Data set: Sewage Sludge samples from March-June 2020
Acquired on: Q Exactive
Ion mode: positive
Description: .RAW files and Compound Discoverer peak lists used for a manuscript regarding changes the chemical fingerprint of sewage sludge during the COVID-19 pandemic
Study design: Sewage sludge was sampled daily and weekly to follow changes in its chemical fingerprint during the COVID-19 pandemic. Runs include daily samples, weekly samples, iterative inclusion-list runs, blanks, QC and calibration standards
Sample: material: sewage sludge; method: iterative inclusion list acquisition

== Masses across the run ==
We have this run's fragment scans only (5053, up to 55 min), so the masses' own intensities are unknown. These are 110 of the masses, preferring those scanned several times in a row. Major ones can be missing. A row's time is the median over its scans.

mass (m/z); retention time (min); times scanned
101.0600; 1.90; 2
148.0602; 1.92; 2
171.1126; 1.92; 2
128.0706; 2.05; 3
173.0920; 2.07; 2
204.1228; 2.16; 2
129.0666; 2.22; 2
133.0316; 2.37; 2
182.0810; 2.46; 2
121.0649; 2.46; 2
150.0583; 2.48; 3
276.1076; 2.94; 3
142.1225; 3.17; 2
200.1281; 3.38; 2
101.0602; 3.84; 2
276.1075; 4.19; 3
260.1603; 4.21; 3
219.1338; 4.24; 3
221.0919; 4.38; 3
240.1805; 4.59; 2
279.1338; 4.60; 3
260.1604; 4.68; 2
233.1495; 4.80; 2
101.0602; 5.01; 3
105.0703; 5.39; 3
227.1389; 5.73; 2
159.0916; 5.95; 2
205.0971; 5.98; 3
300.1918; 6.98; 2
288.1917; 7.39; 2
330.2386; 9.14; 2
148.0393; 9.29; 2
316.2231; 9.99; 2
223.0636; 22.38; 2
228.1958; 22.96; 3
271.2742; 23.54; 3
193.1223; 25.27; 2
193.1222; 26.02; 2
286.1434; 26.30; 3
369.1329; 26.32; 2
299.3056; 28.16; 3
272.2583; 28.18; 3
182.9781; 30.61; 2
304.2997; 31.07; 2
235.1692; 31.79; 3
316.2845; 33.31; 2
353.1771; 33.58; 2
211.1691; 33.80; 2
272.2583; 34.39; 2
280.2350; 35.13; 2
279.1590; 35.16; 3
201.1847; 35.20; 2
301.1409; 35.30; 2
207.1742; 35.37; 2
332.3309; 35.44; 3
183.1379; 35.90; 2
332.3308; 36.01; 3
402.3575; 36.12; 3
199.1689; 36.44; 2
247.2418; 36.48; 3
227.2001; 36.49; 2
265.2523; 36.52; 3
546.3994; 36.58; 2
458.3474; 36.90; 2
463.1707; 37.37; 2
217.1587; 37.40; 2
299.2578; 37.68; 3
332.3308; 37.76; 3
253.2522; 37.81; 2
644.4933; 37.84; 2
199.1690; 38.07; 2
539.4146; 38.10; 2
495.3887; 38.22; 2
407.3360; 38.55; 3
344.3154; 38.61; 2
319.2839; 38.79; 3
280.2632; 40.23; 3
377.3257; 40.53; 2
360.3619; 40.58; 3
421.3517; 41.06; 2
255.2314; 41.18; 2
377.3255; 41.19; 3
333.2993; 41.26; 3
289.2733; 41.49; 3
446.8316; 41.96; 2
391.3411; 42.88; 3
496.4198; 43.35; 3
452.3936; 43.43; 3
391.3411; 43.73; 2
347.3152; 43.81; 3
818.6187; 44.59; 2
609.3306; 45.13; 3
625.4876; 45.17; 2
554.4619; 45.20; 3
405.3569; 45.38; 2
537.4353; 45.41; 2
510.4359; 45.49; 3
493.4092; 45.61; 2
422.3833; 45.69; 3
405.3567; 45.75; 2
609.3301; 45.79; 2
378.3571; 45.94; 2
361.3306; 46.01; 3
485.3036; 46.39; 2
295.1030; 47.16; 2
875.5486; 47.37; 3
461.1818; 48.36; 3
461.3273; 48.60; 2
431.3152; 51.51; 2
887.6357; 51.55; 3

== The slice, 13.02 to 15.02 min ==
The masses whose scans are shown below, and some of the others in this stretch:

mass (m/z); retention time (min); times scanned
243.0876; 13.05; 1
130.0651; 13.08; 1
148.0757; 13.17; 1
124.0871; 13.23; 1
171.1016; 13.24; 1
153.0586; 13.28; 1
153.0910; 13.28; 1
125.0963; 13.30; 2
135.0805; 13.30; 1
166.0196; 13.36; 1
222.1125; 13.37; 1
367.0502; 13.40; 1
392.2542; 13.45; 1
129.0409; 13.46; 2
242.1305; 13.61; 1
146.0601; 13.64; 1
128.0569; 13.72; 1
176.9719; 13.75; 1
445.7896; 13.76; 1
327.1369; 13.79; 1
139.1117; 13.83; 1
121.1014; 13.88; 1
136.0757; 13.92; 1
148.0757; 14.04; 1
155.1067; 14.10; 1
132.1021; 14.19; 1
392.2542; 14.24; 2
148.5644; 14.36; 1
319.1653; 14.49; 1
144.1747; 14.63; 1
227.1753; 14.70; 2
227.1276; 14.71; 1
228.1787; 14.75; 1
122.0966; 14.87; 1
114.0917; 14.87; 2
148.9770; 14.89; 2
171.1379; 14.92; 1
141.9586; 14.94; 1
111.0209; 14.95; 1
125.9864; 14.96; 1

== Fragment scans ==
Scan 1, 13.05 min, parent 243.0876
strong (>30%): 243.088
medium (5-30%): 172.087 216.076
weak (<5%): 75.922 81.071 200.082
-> lumichrome, Cc1cc2nc3[nH]c(=O)[nH]c(=O)c3nc2cc1C or a close isomer (C12H10N4O2, [M+H]+).
Annotated peaks:
  172.087 C10H10N3+
  200.082 C11H10N3O+
  243.088 C12H11N4O2+ (precursor)
Possible structures for C12H10N4O2 [M+H]+ (probability):
  lumichrome, Cc1cc2nc3[nH]c(=O)[nH]c(=O)c3nc2cc1C, p=44%
  7,9-dimethyl-1H-benzo[g]pteridine-2,4-dione, Cc1cc(C)c2nc3[nH]c(=O)[nH]c(=O)c3nc2c1, p=4%
  Cc1nc2cc3c(=O)[nH][nH]c(=O)c3cc2nc1C, p=4%
  6,7-dimethyl-1H-benzo[g]pteridine-2,4-dione, Cc1ccc2nc3[nH]c(=O)[nH]c(=O)c3nc2c1C, p=3%
  other, p=45%

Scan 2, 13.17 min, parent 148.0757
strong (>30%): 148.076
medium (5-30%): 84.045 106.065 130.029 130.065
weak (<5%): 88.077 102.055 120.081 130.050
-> Ion C9H10NO+, likely [M+H]+ of C9H9NO; structure open.
Annotated peaks:
  84.045 C4H6NO+
  106.065 C7H8N+
  120.081 C8H10N+
  130.065 C9H8N+
  148.076 C9H10NO+ (precursor)
Possible structures for C9H9NO [M+H]+ (probability):
  Indole-3-carbinol, OCc1c[nH]c2ccccc12, p=24%
  O=C1CCc2ccccc2N1, p=12%
  1,4-dihydroquinolin-3-ol, OC1=CNc2ccccc2C1, p=4%
  2,3-dihydro-1H-quinolin-4-one, O=C1CCNc2ccccc21, p=4%
  other, p=56%

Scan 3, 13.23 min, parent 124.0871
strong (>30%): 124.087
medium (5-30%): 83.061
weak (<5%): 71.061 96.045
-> Composition C6H10N3+; not identified further.
Annotated peaks:
  71.061 C3H7N2+
  83.061 C4H7N2+
  124.087 C6H10N3+ (precursor)

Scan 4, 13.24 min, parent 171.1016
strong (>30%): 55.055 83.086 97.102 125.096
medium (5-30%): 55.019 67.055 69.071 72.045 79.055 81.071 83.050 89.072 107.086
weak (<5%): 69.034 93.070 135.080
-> Composition C9H15O3+; not identified further.
Annotated peaks:
  55.019 C3H3O+
  55.055 C4H7+
  67.055 C5H7+
  69.034 C4H5O+
  69.071 C5H9+
  79.055 C6H7+
  81.071 C6H9+
  83.050 C5H7O+
  83.086 C6H11+
  93.070 C7H9+
  97.102 C7H13+
  107.086 C8H11+
  125.096 C8H13O+

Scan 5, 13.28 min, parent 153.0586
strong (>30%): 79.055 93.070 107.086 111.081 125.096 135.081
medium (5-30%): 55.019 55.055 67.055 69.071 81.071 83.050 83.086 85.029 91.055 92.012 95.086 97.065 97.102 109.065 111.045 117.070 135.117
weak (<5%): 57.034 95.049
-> No annotation.

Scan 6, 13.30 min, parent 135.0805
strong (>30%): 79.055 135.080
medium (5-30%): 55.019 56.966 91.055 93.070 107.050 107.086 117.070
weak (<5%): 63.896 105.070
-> Composition C9H11O+; not identified further.
Annotated peaks:
  55.019 C3H3O+
  79.055 C6H7+
  91.055 C7H7+
  93.070 C7H9+
  105.070 C8H9+
  107.050 C7H7O+
  107.086 C8H11+
  117.070 C9H9+
  135.080 C9H11O+ (precursor)

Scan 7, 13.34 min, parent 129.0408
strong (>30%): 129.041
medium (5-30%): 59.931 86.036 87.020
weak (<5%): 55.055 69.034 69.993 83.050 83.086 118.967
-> [M+H]+ of C3H4N4O2; a weak lead is Terbuthylazine-TP MT24 (LM1), Nc1nc(O)nc(O)n1 or something close to it.
Annotated peaks:
  69.993 C2NO2+
  87.020 C2H3N2O2+
  129.041 C3H5N4O2+ (precursor)
Possible structures for C3H4N4O2 [M+H]+ (probability):
  Terbuthylazine-TP MT24 (LM1), Nc1nc(O)nc(O)n1, p=37%
  N=c1nc(O)ncn1O (in silico), p=3%
  other, p=60%

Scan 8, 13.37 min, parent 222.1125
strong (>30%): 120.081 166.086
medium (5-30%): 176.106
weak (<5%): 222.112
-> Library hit: CCC(=O)NC(Cc1ccccc1)C(=O)O; C12H15NO3; [M+H]+. Isomers are not excluded.
Annotated peaks:
  120.081 C8H10N+ phenylalanine immonium
  166.086 C9H12NO2+
  222.112 C12H16NO3+ (precursor)

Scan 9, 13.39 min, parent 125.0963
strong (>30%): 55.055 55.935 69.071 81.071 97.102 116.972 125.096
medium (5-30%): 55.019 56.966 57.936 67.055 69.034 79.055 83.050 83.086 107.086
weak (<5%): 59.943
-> Composition C8H13O+; not identified further.
Annotated peaks:
  55.019 C3H3O+
  55.055 C4H7+
  67.055 C5H7+
  69.034 C4H5O+
  69.071 C5H9+
  79.055 C6H7+
  81.071 C6H9+
  83.050 C5H7O+
  83.086 C6H11+
  97.102 C7H13+
  107.086 C8H11+
  125.096 C8H13O+ (precursor)

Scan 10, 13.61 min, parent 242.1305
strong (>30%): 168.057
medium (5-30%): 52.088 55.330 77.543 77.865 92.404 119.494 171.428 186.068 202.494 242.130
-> [M+H]+ of C13H20ClNO, probably threo-Dihydrobupropion, CC(NC(C)(C)C)C(O)c1cccc(Cl)c1.
Annotated peaks:
  168.057 C9H11ClN+
  186.068 C9H13ClNO+
  242.130 C13H21ClNO+ (precursor)
Possible structures for C13H20ClNO [M+H]+ (probability):
  threo-Dihydrobupropion, CC(NC(C)(C)C)C(O)c1cccc(Cl)c1, p=78%
  other, p=22%

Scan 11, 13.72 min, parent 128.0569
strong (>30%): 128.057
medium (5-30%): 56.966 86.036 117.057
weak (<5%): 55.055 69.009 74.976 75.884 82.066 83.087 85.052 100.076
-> [M+H]+ of C3H5N5O, probably Ammeline, Nc1nc(N)nc(O)n1. This scan alone may not settle the call.
Possible structures for C3H5N5O [M+H]+ (probability):
  Ammeline, Nc1nc(N)nc(O)n1, p=72%
  other, p=28%

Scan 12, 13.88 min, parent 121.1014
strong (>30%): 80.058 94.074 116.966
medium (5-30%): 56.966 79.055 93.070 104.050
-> Best ion formula, uncertain: C9H13+. Much of the strong signal is not assigned to this ion.

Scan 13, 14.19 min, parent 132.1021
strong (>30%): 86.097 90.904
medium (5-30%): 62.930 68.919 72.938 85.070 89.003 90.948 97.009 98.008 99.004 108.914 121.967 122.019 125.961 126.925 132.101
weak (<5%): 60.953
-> [M+H]+ of C6H13NO2; a weak lead is Leucine, CC(C)CC(N)C(=O)O or something close to it.

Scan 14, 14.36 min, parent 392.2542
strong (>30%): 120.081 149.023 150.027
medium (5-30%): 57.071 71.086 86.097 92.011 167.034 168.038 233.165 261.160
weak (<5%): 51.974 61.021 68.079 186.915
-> Best ion formula, uncertain: C21H34N3O4+. This spectrum alone may not be enough to confirm it.
Annotated peaks:
  57.071 C4H9+
  71.086 C5H11+
  86.097 C5H12N+
  120.081 C8H10N+
  149.023 C8H5O3+
  167.034 C8H7O4+
Possible structures for C21H33N3O4 [M+H]+ (probability):
  CC(C)(C)C(=O)Nc1cc(NC(=O)C(C)(C)C)c(O)c(NC(=O)C(C)(C)C)c1 (in silico), p=11%
  other, p=89%

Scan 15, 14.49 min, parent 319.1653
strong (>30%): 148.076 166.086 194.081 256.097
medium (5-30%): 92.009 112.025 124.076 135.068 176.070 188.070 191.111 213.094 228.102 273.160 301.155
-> Ion C17H23N2O4+, likely [M+H]+ of C17H22N2O4; structure open.
Annotated peaks:
  124.076 C7H10NO+
  135.068 C8H9NO+•
  148.076 C9H10NO+
  166.086 C9H12NO2+
  188.070 C11H10NO2+
  194.081 C10H12NO3+
  228.102 C14H14NO2+
  256.097 C15H14NO3+
  301.155 C17H21N2O3+

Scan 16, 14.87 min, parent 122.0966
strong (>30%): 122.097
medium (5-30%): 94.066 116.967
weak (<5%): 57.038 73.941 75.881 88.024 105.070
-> Best ion formula, uncertain: C8H12N+.

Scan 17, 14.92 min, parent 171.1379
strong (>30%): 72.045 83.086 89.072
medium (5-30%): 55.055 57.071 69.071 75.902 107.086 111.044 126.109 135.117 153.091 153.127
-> Composition C10H19O2+; not identified further. This scan alone may not settle the call.

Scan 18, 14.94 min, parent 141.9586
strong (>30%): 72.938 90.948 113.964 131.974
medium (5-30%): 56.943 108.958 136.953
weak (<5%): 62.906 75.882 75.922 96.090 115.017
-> Reads as inorganic or metal-containing ion.

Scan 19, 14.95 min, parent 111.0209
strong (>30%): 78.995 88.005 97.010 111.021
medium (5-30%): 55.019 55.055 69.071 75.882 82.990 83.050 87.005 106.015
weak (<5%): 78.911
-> Losses from the precursor: CH4O to 78.995.

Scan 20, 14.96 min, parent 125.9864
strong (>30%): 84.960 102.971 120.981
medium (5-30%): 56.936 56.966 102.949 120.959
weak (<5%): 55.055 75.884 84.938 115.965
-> Reads as inorganic or metal-containing ion.

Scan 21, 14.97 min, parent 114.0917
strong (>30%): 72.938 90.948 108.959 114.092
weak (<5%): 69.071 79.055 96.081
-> Best ion formula, uncertain: C6H12NO+. Much of the strong signal is not assigned to this ion.

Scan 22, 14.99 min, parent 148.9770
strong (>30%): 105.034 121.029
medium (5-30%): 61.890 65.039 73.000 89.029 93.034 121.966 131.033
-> Losses from the precursor: HCN to 121.966.

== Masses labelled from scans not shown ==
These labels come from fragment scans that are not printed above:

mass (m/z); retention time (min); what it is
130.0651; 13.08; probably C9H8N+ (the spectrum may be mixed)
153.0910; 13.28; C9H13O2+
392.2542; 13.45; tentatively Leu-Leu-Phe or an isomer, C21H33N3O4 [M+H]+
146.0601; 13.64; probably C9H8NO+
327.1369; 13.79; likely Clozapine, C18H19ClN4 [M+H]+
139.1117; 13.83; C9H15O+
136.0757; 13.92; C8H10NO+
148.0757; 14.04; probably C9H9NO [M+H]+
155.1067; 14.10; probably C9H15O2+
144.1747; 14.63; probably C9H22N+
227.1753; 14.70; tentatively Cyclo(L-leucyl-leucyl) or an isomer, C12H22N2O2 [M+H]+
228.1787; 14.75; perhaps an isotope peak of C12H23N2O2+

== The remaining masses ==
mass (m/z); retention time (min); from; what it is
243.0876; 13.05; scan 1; lumichrome or an isomer, C12H10N4O2 [M+H]+
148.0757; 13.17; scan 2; probably C9H9NO [M+H]+
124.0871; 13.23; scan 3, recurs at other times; C6H10N3+ (perhaps background, or a peak's tail)
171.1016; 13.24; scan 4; C9H15O3+
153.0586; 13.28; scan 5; unlabelled
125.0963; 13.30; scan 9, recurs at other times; C8H13O+ (perhaps background, or a peak's tail)
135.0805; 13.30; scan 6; C9H11O+
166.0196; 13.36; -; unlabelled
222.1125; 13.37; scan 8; putatively CCC(=O)NC(Cc1ccccc1)C(=O)O, C12H15NO3 [M+H]+
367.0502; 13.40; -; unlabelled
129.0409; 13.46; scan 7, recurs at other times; tentatively Terbuthylazine-TP MT24 (LM1) or an isomer, C3H4N4O2 [M+H]+ (perhaps background, or a peak's tail)
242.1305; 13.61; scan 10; likely threo-Dihydrobupropion, C13H20ClNO [M+H]+
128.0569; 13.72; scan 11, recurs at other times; likely Ammeline, C3H5N5O [M+H]+ (perhaps background, or a peak's tail)
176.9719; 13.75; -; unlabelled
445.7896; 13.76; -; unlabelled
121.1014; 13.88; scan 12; tentatively C9H13+ (the spectrum may be mixed)
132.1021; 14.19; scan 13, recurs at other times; tentatively Leucine or an isomer, C6H13NO2 [M+H]+ (perhaps background, or a peak's tail)
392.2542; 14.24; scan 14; tentatively C21H34N3O4+
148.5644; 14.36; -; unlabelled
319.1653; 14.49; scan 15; probably C17H22N2O4 [M+H]+
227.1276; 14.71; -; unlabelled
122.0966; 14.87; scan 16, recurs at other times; tentatively C8H12N+ (perhaps background, or a peak's tail)
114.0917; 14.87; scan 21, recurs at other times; tentatively C6H12NO+ (the spectrum may be mixed) (perhaps background, or a peak's tail)
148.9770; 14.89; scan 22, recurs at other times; unlabelled (perhaps background, or a peak's tail)
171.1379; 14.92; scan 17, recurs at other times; probably C10H19O2+ (perhaps background, or a peak's tail)
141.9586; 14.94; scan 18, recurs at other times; probably an inorganic or metal-containing ion (perhaps background, or a peak's tail)
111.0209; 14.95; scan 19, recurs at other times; unlabelled (perhaps background, or a peak's tail)
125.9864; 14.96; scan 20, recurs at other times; probably an inorganic or metal-containing ion (perhaps background, or a peak's tail)